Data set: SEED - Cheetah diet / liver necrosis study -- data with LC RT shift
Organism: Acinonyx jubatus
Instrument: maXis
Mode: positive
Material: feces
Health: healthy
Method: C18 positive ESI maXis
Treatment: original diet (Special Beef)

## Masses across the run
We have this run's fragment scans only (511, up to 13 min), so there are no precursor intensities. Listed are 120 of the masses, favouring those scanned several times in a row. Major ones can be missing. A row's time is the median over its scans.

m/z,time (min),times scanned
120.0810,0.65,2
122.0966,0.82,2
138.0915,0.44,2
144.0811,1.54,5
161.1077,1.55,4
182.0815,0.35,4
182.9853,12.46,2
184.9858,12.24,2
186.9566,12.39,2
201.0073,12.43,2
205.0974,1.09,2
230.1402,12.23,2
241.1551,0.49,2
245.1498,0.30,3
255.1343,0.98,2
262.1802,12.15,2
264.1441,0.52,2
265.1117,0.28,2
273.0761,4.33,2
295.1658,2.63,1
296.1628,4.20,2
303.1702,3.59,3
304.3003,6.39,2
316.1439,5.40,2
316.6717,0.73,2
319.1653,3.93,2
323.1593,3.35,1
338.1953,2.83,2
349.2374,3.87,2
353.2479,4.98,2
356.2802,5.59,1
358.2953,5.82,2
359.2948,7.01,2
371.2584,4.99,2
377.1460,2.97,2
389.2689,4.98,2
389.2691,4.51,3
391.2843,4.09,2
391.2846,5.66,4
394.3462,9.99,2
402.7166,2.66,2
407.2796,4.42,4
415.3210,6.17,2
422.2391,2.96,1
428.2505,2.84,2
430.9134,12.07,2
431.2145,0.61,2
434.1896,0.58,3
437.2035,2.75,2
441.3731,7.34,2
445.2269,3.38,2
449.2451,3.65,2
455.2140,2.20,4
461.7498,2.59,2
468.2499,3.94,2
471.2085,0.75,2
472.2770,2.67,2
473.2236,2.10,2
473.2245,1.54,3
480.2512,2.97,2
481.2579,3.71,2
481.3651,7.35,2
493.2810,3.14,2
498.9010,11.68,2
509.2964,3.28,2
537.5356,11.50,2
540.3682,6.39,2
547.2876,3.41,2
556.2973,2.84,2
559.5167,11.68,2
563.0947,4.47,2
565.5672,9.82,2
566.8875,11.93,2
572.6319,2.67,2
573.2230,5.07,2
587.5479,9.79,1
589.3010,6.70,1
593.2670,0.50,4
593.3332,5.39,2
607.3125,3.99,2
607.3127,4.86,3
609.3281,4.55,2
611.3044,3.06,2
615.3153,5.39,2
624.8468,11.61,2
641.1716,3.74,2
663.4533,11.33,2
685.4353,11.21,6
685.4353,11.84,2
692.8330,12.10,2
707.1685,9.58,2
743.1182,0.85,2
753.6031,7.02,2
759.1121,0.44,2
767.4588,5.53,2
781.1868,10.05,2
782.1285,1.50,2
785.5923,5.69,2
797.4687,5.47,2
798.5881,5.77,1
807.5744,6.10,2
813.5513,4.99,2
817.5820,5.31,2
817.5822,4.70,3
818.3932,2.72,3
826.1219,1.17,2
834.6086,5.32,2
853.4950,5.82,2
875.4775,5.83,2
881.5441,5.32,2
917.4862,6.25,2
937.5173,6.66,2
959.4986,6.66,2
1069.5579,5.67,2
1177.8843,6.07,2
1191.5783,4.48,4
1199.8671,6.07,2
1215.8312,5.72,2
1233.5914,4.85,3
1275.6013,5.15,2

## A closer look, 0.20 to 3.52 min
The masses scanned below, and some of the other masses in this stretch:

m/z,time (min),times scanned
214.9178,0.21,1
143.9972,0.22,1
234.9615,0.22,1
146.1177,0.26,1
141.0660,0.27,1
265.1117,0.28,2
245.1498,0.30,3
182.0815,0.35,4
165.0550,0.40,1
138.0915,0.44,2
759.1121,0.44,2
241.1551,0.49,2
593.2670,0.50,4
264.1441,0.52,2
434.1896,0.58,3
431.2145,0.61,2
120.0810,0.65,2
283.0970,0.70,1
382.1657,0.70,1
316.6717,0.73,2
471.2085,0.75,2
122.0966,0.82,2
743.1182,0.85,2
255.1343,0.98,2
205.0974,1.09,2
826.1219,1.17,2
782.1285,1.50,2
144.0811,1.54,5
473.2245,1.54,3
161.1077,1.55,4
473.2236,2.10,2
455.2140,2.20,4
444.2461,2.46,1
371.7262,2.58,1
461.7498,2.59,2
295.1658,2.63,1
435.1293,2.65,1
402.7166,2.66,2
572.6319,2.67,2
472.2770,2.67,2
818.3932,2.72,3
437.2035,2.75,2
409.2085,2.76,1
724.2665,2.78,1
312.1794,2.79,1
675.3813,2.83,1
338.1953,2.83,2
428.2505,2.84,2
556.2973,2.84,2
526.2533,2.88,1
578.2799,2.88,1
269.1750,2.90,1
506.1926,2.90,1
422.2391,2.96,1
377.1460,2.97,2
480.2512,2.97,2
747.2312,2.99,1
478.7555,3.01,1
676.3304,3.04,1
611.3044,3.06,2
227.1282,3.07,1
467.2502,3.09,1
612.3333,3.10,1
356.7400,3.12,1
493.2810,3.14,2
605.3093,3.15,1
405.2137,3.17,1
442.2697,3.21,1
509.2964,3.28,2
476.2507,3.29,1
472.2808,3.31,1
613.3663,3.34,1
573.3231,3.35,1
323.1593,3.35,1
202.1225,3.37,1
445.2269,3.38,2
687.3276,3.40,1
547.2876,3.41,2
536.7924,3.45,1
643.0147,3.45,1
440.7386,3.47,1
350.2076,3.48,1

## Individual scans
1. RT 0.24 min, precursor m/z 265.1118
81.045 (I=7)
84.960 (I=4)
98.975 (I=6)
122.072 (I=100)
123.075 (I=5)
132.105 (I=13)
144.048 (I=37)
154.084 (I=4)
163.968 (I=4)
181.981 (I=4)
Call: Composition C12H17N4OS+; not identified further. (p = 1.00).
Peaks: 144.048: C6H10NOS+ loss of C6H7N3 | 122.072: C6H8N3+ loss of C6H9NOS | 81.045: C4H5N2+ loss of C8H12N2OS

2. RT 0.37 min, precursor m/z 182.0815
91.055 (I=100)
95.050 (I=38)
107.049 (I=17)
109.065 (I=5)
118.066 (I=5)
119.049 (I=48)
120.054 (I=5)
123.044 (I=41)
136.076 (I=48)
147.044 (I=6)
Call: Neutral formula C9H11NO3 ([M+H]+); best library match Tyrosine, SMILES NC(Cc1ccc(O)cc1)C(=O)O.
Peaks: 147.044: C9H7O2+ loss of H2O + NH3 | 136.076: C8H10NO+ tyrosine immonium | 123.044: C7H7O2+ loss of C2H5NO | 119.049: C8H7O+ loss of CH5NO2 | 118.066: C8H8N+ loss of CH2O2 + H2O | 109.065: C7H9O+ (*Cc1ccc(O)cc1) | 107.049: C7H7O+ hydroxybenzyl | 95.050: C6H7O+ (*c1ccc(O)cc1) | 91.055: C7H7+ benzyl/tropylium

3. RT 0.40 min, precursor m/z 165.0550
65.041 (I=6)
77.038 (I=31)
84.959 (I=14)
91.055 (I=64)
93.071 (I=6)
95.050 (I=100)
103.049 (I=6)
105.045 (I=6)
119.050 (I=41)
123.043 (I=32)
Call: Composition C9H9O3+; not identified further. (p = 1.00).
Peaks: 119.050: C8H7O+ loss of CH2O2 | 95.050: C6H7O+ loss of C3H2O2 | 91.055: C7H7+ loss of C2H2O3 | 77.038: C6H5+ loss of C3H4O3

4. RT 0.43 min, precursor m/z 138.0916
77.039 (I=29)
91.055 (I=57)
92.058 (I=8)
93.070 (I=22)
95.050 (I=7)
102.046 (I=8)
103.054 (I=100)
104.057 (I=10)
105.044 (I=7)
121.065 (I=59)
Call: Putatively Tyramine (C8H11NO, [M+H]+): NCCc1ccc(O)cc1.
Peaks: 121.065: C8H9O+ loss of NH3 | 103.054: C8H7+ loss of H2O + NH3 | 95.050: C6H7O+ loss of C2H5N | 93.070: C7H9+ loss of CH3NO | 91.055: C7H7+ benzyl/tropylium | 77.039: C6H5+ phenyl

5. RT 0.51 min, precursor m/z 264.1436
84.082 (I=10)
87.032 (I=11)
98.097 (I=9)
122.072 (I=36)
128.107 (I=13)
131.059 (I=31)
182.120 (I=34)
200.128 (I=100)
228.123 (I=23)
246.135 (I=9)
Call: Composition C11H22NO6+; not identified further. This scan alone may not settle the call. (p = 0.91).
Peaks: 228.123: C11H18NO4+ loss of 2 H2O | 200.128: C10H18NO3+ loss of CH2O2 + H2O | 128.107: C7H14NO+ loss of C4H8O5 | 122.072: C8H10O+• | 98.097: C6H12N+ loss of C5H10O6 | 84.082: C5H10N+ loss of C6H12O6

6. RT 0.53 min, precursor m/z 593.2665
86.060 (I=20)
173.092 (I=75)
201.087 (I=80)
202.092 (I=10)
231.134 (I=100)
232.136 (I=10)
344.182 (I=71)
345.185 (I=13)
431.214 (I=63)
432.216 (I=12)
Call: Likely formula C24H40N4O13 ([M+H]+, ion C24H41N4O13+). (p = 0.93).
Peaks: 431.214: C18H31N4O8+ loss of C6H10O5 | 344.182: C15H26N3O6+ | 231.134: C10H19N2O4+ | 201.087: C8H13N2O4+ | 173.092: C7H13N2O3+ | 86.060: C4H8NO+
Chance of each structure for C24H40N4O13 [M+H]+: CC(C)C(NC(=O)C1CC(O)CN1C(=O)C1CC(O)CN1C(=O)C(N)COC1OC(CO)C(O)C(O)C1O)C(=O)O (in silico): 0.14 | something else: 0.86

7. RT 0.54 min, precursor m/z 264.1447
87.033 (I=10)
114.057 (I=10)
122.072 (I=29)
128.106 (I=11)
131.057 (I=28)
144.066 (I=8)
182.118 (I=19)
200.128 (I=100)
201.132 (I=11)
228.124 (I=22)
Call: Likely formula C11H21NO6 ([M+H]+, ion C11H22NO6+). (p = 0.95).
Peaks: 228.124: C11H18NO4+ loss of 2 H2O | 200.128: C10H18NO3+ loss of CH2O2 + H2O | 182.118: C10H16NO2+ | 144.066: C6H10NO3+ loss of C5H12O3 | 128.106: C7H14NO+ loss of C4H8O5 | 122.072: C8H10O+•
Chance of each structure for C11H21NO6 [M+H]+: CC(C)CC(NCC(=O)C(O)C(O)CO)C(=O)O: 0.19 | CC(C)CC(NCC1(O)OCC(O)C1O)C(=O)O (in silico): 0.16 | something else: 0.65

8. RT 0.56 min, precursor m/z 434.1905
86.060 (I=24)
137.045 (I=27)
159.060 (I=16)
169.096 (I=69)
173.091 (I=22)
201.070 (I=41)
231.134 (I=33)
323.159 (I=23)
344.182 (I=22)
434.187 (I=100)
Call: Best ion formula, uncertain: C17H32N5O4S2+. This scan alone may not settle the call. (p = 0.59).
Peaks: 434.187: C17H32N5O4S2+ precursor | 344.182: C16H30N3OS2+ loss of CH2N2O3 | 231.134: C10H19N2O4+ | 169.096: C6H11N5O+• | 137.045: C5H13S2+ | 86.060: C4H8NO+

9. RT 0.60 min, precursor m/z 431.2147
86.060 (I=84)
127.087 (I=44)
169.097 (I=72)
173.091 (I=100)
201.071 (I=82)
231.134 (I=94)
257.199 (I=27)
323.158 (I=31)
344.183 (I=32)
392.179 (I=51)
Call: Likely formula C18H30N4O8 ([M+H]+, ion C18H31N4O8+). This scan alone may not settle the call. (p = 0.76).
Peaks: 231.134: C10H19N2O4+ | 201.071: C16H9+ | 173.091: C7H13N2O3+ | 169.097: C8H13N2O2+ | 127.087: C6H11N2O+ | 86.060: C4H8NO+
Chance of each structure for C18H30N4O8 [M+H]+: CC(C)C(NC(=O)C1CC(O)CN1C(=O)C1CC(O)CN1C(=O)C(N)CO)C(=O)O (in silico): 0.13 | something else: 0.87

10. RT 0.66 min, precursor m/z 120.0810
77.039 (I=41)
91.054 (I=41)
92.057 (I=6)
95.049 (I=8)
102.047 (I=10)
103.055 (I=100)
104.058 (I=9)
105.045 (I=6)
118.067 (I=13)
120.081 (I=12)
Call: Composition C8H10N+; not identified further. (p = 1.00).
Peaks: 120.081: C8H10N+ precursor | 103.055: C8H7+ loss of NH3 | 102.047: C8H6+• | 91.054: C7H7+ loss of CH3N | 77.039: C6H5+ loss of C2H5N

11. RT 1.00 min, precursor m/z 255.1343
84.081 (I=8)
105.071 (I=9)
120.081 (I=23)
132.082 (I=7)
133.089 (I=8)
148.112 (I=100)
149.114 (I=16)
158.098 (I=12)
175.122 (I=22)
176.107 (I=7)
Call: Likely formula C12H18N2O4 ([M+H]+, ion C12H19N2O4+). (p = 0.90).
Peaks: 176.107: C11H14NO+ loss of CH5NO3 | 175.122: C11H15N2+ loss of CH4O4 | 158.098: C11H12N+ | 148.112: C10H14N+ loss of C2H5NO4 | 120.081: C8H10N+ loss of C4H9NO4 | 84.081: C5H10N+ loss of C7H9NO4

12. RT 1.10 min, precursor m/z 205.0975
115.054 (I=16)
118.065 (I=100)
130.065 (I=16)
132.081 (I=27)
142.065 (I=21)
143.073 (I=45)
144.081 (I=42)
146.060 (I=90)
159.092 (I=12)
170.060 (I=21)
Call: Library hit: Tryptophan; C11H12N2O2; [M+H]+; NC(Cc1c[nH]c2ccccc12)C(=O)O.
Peaks: 170.060: C11H8NO+ loss of H2O + NH3 | 159.092: C10H11N2+ tryptophan immonium | 146.060: C9H8NO+ loss of C2H5NO | 144.081: C10H10N+ loss of CH3NO2 | 143.073: C10H9N+• | 142.065: C10H8N+ loss of CH5NO2 | 132.081: C9H10N+ (*Cc1c[nH]c2ccccc12) | 130.065: C9H8N+ indolylmethyl (quinolinium) | 118.065: C8H8N+ (*c1c[nH]c2ccccc12) | 115.054: C9H7+ loss of C2H6N2O2

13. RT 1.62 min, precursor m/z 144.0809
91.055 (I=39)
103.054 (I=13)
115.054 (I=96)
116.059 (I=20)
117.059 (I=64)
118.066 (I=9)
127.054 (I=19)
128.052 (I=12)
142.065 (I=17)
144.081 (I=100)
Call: Composition C10H10N+; not identified further. (p = 1.00). Likely class: Indoles and derivatives.
Peaks: 144.081: C10H10N+ precursor | 127.054: C10H7+ loss of NH3 | 118.066: C8H8N+ loss of C2H2 | 115.054: C9H7+ loss of CH3N | 103.054: C8H7+ loss of C2H3N | 91.055: C7H7+ loss of C3H3N

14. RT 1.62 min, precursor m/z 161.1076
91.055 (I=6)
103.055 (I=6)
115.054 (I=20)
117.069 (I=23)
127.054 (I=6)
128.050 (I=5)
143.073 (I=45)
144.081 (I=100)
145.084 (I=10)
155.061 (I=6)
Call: [M+H]+ of C10H12N2, probably Tryptamine, NCCc1c[nH]c2ccccc12. (p = 0.83). Likely class: Indoles and derivatives.
Peaks: 144.081: C10H10N+ loss of NH3 | 143.073: C10H9N+• | 115.054: C9H7+ loss of CH6N2 | 103.055: C8H7+ loss of C2H6N2 | 91.055: C7H7+ loss of C3H6N2
Chance of each structure for C10H12N2 [M+H]+: Tryptamine, NCCc1c[nH]c2ccccc12: 0.83 | something else: 0.17

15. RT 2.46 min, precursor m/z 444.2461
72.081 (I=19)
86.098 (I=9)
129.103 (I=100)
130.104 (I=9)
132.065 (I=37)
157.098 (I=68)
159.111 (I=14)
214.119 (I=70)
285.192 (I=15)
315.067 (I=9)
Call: Likely formula C19H33N5O7 ([M+H]+, ion C19H34N5O7+). (p = 0.97). Likely class: Carboxylic acids and derivatives.
Peaks: 285.192: C13H25N4O3+ loss of C6H9NO4 | 214.119: C9H16N3O3+ | 157.098: C7H13N2O2+ | 132.065: C5H10NO3+ | 129.103: C6H13N2O+ | 72.081: C4H10N+
Chance of each structure for C19H33N5O7 [M+H]+: CC(C)C(NC(=O)CN)C(=O)NCC(=O)NC(C(=O)N1CC(O)CC1C(=O)O)C(C)C (in silico): 0.18 | something else: 0.82

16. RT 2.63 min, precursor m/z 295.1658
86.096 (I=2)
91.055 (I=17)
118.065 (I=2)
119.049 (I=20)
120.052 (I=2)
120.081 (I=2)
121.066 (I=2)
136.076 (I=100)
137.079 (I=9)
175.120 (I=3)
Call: H-Tyr-Leu-OH, CC(C)CC(NC(=O)C(N)Cc1ccc(O)cc1)C(=O)O or a close isomer (C15H22N2O4, [M+H]+). (p = 0.95).
Peaks: 136.076: C8H10NO+ loss of C7H13NO3 | 119.049: C8H7O+ loss of C7H16N2O3 | 91.055: C7H7+
Chance of each structure for C15H22N2O4 [M+H]+: H-Tyr-Leu-OH, CC(C)CC(NC(=O)C(N)Cc1ccc(O)cc1)C(=O)O: 0.41 | H-Tyr-Ile-OH, CCC(C)C(NC(=O)C(N)Cc1ccc(O)cc1)C(=O)O: 0.09 | something else: 0.50

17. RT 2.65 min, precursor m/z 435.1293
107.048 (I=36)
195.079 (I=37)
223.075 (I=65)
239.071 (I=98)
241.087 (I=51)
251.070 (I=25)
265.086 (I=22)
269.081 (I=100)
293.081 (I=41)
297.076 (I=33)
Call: Likely formula C21H22O10 ([M+H]+, ion C21H23O10+). (p = 0.98).
Peaks: 297.076: C17H13O5+ loss of C4H10O5 | 293.081: C18H13O4+ | 269.081: C16H13O4+ loss of C5H10O6 | 265.086: C17H13O3+ loss of C4H10O7 | 251.070: C16H11O3+ loss of C5H12O7 | 241.087: C15H13O3+ loss of C6H10O7 | 239.071: C15H11O3+ loss of C6H12O7 | 223.075: C15H11O2+ | 107.048: C7H7O+
Chance of each structure for C21H22O10 [M+H]+: O=C1c2ccc(O)c(C3OC(CO)C(O)C(O)C3O)c2OC1(O)Cc1ccc(O)cc1: 0.24 | something else: 0.76

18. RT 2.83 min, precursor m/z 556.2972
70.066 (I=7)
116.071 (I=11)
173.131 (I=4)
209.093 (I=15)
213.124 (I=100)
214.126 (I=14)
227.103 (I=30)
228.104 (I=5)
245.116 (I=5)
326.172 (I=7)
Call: Likely formula C25H41N5O9 ([M+H]+, ion C25H42N5O9+). (p = 0.98).
Peaks: 326.172: C15H24N3O5+ | 227.103: C10H15N2O4+ | 213.124: C10H17N2O3+ | 209.093: C10H13N2O3+ | 116.071: C5H10NO2+ | 70.066: C4H8N+
Chance of each structure for C25H41N5O9 [M+H]+: CC(=O)NC(C(=O)NC(C(=O)NC(C(=O)N1CCCC1C(=O)N1CCCC1C(=O)O)C(C)C)C(C)O)C(C)O (in silico): 0.21 | something else: 0.79

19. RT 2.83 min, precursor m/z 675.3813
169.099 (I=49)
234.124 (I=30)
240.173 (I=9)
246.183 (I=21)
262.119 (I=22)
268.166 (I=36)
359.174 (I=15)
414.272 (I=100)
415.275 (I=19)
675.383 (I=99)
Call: Likely formula C32H50N8O8 ([M+H]+, ion C32H51N8O8+). (p = 0.95).
Peaks: 675.383: C32H51N8O8+ precursor | 414.272: C19H36N5O5+ | 359.174: C19H19N8+ | 268.166: C13H22N3O3+ | 262.119: C13H16N3O3+ | 234.124: C12H16N3O2+
Chance of each structure for C32H50N8O8 [M+H]+: CC(NC(=O)C1CCCN1C(=O)C(Cc1ccccc1)NC(=O)C(N)CC(N)=O)C(=O)NC(C(=O)NC(CCCCN)C(=O)O)C(C)C (in silico): 0.22 | something else: 0.78

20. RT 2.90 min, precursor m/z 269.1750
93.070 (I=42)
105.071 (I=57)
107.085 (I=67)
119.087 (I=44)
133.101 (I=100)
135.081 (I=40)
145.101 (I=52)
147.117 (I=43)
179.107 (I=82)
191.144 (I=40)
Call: Composition C15H25O4+; not identified further. (p = 1.00).
Peaks: 191.144: C13H19O+ loss of C2H6O3 | 179.107: C11H15O2+ loss of C4H10O2 | 147.117: C11H15+ loss of C4H10O4 | 145.101: C11H13+ | 135.081: C9H11O+ loss of C6H14O3 | 133.101: C10H13+ loss of C5H12O4 | 119.087: C9H11+ loss of C6H14O4 | 107.085: C8H11+ loss of C7H14O4 | 105.071: C8H9+ loss of C7H16O4 | 93.070: C7H9+ loss of C8H16O4
Chance of each structure for C15H24O4 [M+H]+: Deoxydihydro-artemisinin, CC1CCC2C(C)C(O)OC3OC4(C)CCC1C32O4: 0.06 | CC1CCC2C(C)COC3OC4(C)CCC1C32OO4: 0.04 | something else: 0.90

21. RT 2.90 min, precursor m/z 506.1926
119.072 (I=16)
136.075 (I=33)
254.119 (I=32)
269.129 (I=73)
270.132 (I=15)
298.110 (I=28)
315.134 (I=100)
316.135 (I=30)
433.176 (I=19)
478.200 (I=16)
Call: Likely formula C27H27N3O7 ([M+H]+, ion C27H28N3O7+). (p = 0.97).
Peaks: 433.176: C25H25N2O5+ loss of C2H3NO2 | 315.134: C17H19N2O4+ loss of C10H9NO3 | 298.110: C20H14N2O+• | 269.129: C16H17N2O2+ | 254.119: C16H16NO2+ | 136.075: C8H10NO+
Chance of each structure for C27H27N3O7 [M+H]+: NC1Cc2ccc(O)c(c2)Oc2ccc(cc2)CC(C(=O)O)NC(=O)C(Cc2ccc(O)cc2)NC1=O (in silico): 0.14 | NC1Cc2ccc(cc2)Oc2cc(ccc2O)CC(C(=O)O)N=C(O)C(Cc2ccc(O)cc2)N=C1O (in silico): 0.03 | something else: 0.83

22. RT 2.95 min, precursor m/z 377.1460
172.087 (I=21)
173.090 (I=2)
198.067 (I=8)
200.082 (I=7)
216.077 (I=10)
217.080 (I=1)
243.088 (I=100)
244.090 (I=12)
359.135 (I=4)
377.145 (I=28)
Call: [M+H]+ of Riboflavin (C17H20N4O6); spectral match. Cc1cc2nc3c(=O)[nH]c(=O)nc-3n(CC(O)C(O)C(O)CO)c2cc1C.
Peaks: 377.145: C17H21N4O6+ precursor | 359.135: C17H19N4O5+ loss of H2O | 243.088: C12H11N4O2+ (*n1c2nc(=O)[nH]c(=O)c-2nc2cc(C)c(C)cc21) | 200.082: C11H10N3O+ loss of C6H11NO5 | 198.067: C11H8N3O+ loss of C6H13NO5 | 172.087: C10H10N3+

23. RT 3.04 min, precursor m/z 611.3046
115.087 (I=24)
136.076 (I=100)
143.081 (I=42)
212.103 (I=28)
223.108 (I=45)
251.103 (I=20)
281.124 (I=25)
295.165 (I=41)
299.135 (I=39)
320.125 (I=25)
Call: Likely formula C27H42N6O10 ([M+H]+, ion C27H43N6O10+). (p = 0.95). Likely class: Polypeptides.
Peaks: 320.125: C15H18N3O5+ | 295.165: C15H23N2O4+ | 251.103: C12H15N2O4+ | 223.108: C11H15N2O3+ | 212.103: C9H14N3O3+ | 143.081: C6H11N2O2+ | 136.076: C8H10NO+ | 115.087: C5H11N2O+
Chance of each structure for C27H42N6O10 [M+H]+: CC(C)CC(NC(=O)C(Cc1ccc(O)cc1)NC(=O)C(CO)NC(=O)C(CO)NC(=O)C(C)NC(=O)C(C)N)C(=O)O (in silico): 0.10 | CCC(C)C(NC(=O)C(Cc1ccc(O)cc1)NC(=O)C(CO)NC(=O)C(CO)NC(=O)C(C)NC(=O)C(C)N)C(=O)O (in silico): 0.05 | something else: 0.85

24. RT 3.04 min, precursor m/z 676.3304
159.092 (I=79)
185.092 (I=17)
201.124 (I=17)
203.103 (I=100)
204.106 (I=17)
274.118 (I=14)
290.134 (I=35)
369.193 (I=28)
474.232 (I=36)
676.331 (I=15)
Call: Likely formula C31H45N7O10 ([M+H]+, ion C31H46N7O10+). (p = 0.98).
Peaks: 676.331: C31H46N7O10+ precursor | 474.232: C18H32N7O8+ | 369.193: C20H25N4O3+ | 203.103: C8H15N2O4+ | 201.124: C9H17N2O3+ | 185.092: C8H13N2O3+ | 159.092: C10H11N2+
Chance of each structure for C31H45N7O10 [M+H]+: CC(C)C(N)C(=O)NC(C(=O)NC(Cc1c[nH]c2ccccc12)C(=O)NC(CO)C(=O)N1CCCC1C(=O)NC(CO)C(=O)O)C(C)O (in silico): 0.19 | something else: 0.81

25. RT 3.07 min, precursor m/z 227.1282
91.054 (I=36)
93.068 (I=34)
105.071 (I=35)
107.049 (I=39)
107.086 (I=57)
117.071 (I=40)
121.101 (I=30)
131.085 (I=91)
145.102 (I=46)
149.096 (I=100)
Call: [M+H]+, C12H18O4, O=C(O)CC1CCC(=O)C1CC=CCCO, 12-hydroxyjasmonic acid [level 2].
Peaks: 149.096: C10H13O+ loss of C2H6O3 | 145.102: C11H13+ | 131.085: C10H11+ | 121.101: C9H13+ loss of C3H6O4 | 117.071: C9H9+ | 107.086: C8H11+ loss of C4H8O4 | 107.049: C7H7O+ loss of C5H12O3 | 91.054: C7H7+ loss of C5H12O4

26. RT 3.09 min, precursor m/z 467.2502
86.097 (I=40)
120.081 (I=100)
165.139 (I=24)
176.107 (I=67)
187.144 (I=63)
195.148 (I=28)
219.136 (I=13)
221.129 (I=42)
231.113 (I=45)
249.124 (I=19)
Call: Likely formula C22H34N4O7 ([M+H]+, ion C22H35N4O7+). (p = 0.97).
Peaks: 249.124: C13H17N2O3+ | 231.113: C13H15N2O2+ | 221.129: C12H17N2O2+ | 219.136: C12H17N3O+• | 187.144: C9H19N2O2+ | 176.107: C11H14NO+ | 165.139: C10H17N2+ | 120.081: C8H10N+ | 86.097: C5H12N+
Chance of each structure for C22H34N4O7 [M+H]+: CC(C)CC(NC(=O)C(NC(=O)C(N)Cc1ccccc1)C(C)O)C(=O)NC(CO)C(=O)O (in silico): 0.16 | CCC(C)C(NC(=O)C(NC(=O)C(N)Cc1ccccc1)C(C)O)C(=O)NC(CO)C(=O)O (in silico): 0.07 | something else: 0.77

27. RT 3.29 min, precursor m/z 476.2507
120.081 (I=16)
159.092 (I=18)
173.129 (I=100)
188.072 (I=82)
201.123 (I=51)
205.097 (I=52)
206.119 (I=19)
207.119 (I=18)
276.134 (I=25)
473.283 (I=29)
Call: Likely formula C23H33N5O6 ([M+H]+, ion C23H34N5O6+). (p = 0.94).
Peaks: 276.134: C14H18N3O3+ | 205.097: C11H13N2O2+ | 201.123: C9H17N2O3+ | 188.072: C11H10NO2+ | 173.129: C8H17N2O2+ | 159.092: C10H11N2+ | 120.081: C8H10N+
Chance of each structure for C23H33N5O6 [M+H]+: CC(C)CC(NC(=O)C(N)CO)C(=O)NC(C)C(=O)NC(Cc1c[nH]c2ccccc12)C(=O)O (in silico): 0.08 | CCC(C)C(NC(=O)C(N)CO)C(=O)NC(C)C(=O)NC(Cc1c[nH]c2ccccc12)C(=O)O (in silico): 0.03 | something else: 0.89

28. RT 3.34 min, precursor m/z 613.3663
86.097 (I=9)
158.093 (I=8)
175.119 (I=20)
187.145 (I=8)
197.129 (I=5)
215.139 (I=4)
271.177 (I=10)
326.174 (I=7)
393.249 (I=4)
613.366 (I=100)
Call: Likely formula C27H48N8O8 ([M+H]+, ion C27H49N8O8+). (p = 0.94).
Peaks: 613.366: C27H49N8O8+ precursor | 271.177: C12H23N4O3+ | 215.139: C10H19N2O3+ | 197.129: C10H17N2O2+ | 187.145: C9H19N2O2+ | 175.119: C6H15N4O2+ | 158.093: C6H12N3O2+ | 86.097: C5H12N+

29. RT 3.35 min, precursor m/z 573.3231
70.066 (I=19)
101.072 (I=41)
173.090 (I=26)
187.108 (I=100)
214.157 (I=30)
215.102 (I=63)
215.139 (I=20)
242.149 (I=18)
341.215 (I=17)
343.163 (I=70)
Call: Likely formula C25H44N6O9 ([M+H]+, ion C25H45N6O9+). (p = 0.88).
Peaks: 343.163: C14H23N4O6+ | 341.215: C11H29N6O6+ | 242.149: C9H18N6O2+• | 215.139: C10H19N2O3+ | 215.102: C7H13N5O3+• | 187.108: C8H15N2O3+ | 101.072: C4H9N2O+ | 70.066: C4H8N+
Chance of each structure for C25H44N6O9 [M+H]+: CC(C)CC(NC(=O)C(CCC(N)=O)NC(=O)C(NC(=O)C(N)CC(=O)O)C(C)C)C(=O)NC(C(=O)O)C(C)C (in silico): 0.07 | CCC(C)C(NC(=O)C(CCC(N)=O)NC(=O)C(NC(=O)C(N)CC(=O)O)C(C)C)C(=O)NC(C(=O)O)C(C)C (in silico): 0.04 | something else: 0.89

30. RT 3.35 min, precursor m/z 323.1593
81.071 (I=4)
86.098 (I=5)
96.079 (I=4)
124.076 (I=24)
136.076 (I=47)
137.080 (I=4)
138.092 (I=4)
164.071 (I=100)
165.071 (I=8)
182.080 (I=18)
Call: Composition C16H23N2O5+; not identified further. This scan alone may not settle the call. (p = 0.94).
Peaks: 164.071: C9H10NO2+ loss of C7H13NO3 | 136.076: C8H10NO+ loss of C8H13NO4 | 124.076: C7H10NO+ loss of C9H13NO4

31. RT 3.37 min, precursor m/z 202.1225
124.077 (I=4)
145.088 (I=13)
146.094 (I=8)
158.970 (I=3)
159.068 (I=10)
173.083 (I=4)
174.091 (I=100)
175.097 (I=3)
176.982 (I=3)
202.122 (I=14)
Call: Best ion formula, uncertain: C13H16NO+. This spectrum alone may not be enough to confirm it. (p = 0.84).
Peaks: 202.122: C13H16NO+ precursor | 174.091: C11H12NO+ loss of C2H4
Chance of each structure for C13H15NO [M+H]+: 6-ethoxy-2,4-dimethylquinoline, CCOc1ccc2nc(C)cc(C)c2c1: 0.47 | something else: 0.53

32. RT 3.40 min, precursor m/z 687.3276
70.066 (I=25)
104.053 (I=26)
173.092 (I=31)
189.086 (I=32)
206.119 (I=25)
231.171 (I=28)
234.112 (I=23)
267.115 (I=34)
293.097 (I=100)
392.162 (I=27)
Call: Small ions: 173.092 C7H13N2O3+.

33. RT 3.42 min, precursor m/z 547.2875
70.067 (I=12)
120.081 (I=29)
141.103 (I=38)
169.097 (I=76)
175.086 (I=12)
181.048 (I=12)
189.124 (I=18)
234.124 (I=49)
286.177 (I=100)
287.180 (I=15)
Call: Likely formula C26H38N6O7 ([M+H]+, ion C26H39N6O7+). (p = 0.99).
Peaks: 286.177: C13H24N3O4+ | 234.124: C12H16N3O2+ | 189.124: C8H17N2O3+ | 175.086: C8H9N5+• | 169.097: C8H13N2O2+ | 141.103: C7H13N2O+ | 120.081: C8H10N+
Chance of each structure for C26H38N6O7 [M+H]+: CC(NC(=O)C1CCCN1C(=O)C(Cc1ccccc1)NC(=O)C(N)CC(N)=O)C(=O)NC(C(=O)O)C(C)C (in silico): 0.23 | something else: 0.77

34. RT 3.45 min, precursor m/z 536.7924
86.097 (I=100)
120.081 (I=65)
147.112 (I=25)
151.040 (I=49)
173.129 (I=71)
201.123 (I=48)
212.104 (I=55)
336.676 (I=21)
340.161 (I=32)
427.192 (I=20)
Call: Small ions: 173.129 C8H17N2O2+, 120.081 C8H10N+, 86.097 C5H12N+.

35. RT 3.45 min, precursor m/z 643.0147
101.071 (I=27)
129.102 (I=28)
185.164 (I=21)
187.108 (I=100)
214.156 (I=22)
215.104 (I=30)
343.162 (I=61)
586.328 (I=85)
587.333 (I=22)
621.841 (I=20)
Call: Small ions: 129.102 C6H13N2O+, 101.071 C4H9N2O+.

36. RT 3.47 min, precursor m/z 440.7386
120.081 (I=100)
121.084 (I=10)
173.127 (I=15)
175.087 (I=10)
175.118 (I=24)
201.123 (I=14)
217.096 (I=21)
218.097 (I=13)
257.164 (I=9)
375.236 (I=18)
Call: Small ions: 120.081 C8H10N+.

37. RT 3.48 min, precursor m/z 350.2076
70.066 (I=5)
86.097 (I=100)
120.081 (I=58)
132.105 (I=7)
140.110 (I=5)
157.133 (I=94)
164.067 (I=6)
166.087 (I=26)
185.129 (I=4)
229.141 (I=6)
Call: [M+H]+ of C18H27N3O4; probably Ile-Ala-Phe, CCC(C)C(N)C(=O)NC(C)C(=O)NC(Cc1ccccc1)C(=O)O or a near isomer. (p = 0.71).
Peaks: 185.129: C9H17N2O2+ loss of C9H11NO2 | 166.087: C9H12NO2+ loss of C9H16N2O2 | 164.067: C4H10N3O4+ loss of C14H18 | 157.133: C8H17N2O+ loss of C10H11NO3 | 120.081: C8H10N+ | 86.097: C5H12N+ | 70.066: C4H8N+

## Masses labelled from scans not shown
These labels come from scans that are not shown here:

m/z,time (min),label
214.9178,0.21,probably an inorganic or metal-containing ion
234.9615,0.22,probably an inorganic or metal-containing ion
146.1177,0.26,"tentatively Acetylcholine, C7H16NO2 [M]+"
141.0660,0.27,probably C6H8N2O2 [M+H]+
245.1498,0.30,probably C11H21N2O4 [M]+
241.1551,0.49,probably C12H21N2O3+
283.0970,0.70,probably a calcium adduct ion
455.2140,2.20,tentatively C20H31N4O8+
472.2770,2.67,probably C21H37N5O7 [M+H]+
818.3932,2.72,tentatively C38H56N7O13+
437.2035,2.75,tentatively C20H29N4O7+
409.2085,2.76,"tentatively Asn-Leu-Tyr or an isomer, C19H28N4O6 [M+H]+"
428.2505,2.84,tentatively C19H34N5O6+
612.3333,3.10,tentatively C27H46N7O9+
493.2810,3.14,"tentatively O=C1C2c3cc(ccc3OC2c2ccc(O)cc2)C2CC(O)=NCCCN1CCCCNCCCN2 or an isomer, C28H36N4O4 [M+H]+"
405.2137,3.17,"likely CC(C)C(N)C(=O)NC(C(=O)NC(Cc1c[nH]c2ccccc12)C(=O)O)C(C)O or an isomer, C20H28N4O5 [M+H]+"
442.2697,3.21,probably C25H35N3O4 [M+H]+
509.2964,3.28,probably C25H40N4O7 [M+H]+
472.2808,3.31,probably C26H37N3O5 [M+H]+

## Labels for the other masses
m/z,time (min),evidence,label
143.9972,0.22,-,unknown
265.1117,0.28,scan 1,C12H17N4OS+
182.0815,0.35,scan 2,"putatively Tyrosine, C9H11NO3 [M+H]+"
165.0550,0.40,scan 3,C9H9O3+
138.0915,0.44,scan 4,"putatively Tyramine, C8H11NO [M+H]+"
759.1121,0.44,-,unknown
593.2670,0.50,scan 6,probably C24H40N4O13 [M+H]+
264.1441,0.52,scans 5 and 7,probably C11H21NO6 [M+H]+
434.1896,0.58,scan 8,tentatively C17H32N5O4S2+
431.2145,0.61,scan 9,probably C18H30N4O8 [M+H]+
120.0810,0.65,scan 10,C8H10N+
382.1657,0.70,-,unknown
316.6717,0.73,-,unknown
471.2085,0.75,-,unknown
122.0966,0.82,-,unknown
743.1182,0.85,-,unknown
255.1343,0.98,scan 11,probably C12H18N2O4 [M+H]+
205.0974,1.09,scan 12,"putatively Tryptophan, C11H12N2O2 [M+H]+"
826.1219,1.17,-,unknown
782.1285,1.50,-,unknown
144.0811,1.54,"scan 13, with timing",probably [M+H-NH3]+ of the molecule that gives 161.1077 (likely Tryptamine)
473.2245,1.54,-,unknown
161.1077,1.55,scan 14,"likely Tryptamine, C10H12N2 [M+H]+"
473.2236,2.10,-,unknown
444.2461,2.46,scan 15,probably C19H33N5O7 [M+H]+
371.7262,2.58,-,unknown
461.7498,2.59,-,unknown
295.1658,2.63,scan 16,"H-Tyr-Leu-OH or an isomer, C15H22N2O4 [M+H]+"
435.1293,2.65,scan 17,probably C21H22O10 [M+H]+
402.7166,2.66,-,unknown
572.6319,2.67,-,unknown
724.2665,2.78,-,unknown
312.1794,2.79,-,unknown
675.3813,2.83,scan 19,probably C32H50N8O8 [M+H]+
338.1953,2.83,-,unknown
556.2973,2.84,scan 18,probably C25H41N5O9 [M+H]+
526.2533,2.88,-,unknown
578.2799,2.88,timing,probably [M+Na]+ of the molecule that gives 556.2973 (C25H41N5O9)
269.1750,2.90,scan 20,C15H25O4+
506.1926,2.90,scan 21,probably C27H27N3O7 [M+H]+
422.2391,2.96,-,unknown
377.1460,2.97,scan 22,"putatively Riboflavin, C17H20N4O6 [M+H]+"
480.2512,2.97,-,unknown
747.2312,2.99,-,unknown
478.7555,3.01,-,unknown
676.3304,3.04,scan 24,probably C31H45N7O10 [M+H]+
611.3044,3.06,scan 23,probably C27H42N6O10 [M+H]+
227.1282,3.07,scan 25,"putatively 12-hydroxyjasmonic acid, C12H18O4 [M+H]+"
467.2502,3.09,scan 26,probably C22H34N4O7 [M+H]+
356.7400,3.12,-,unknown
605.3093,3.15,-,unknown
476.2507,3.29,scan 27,probably C23H33N5O6 [M+H]+
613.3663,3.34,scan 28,probably C27H48N8O8 [M+H]+
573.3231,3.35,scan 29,probably C25H44N6O9 [M+H]+
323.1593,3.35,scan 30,probably C16H23N2O5+
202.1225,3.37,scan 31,tentatively C13H16NO+
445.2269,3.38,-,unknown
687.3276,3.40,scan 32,unknown
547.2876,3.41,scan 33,probably C26H38N6O7 [M+H]+
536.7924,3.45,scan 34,unknown
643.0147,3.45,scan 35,unknown
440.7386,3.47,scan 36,unknown
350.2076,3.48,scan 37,"likely Ile-Ala-Phe or an isomer, C18H27N3O4 [M+H]+"

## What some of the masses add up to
- At 1.55 min, 2 masses probably come from one molecule, likely Tryptamine (C10H12N2): 161.1077 [M+H]+ and 144.0811 [M+H-NH3]+.
- At 2.84 min, 2 masses probably come from one molecule, C25H41N5O9: 556.2973 [M+H]+ and 578.2799 [M+Na]+.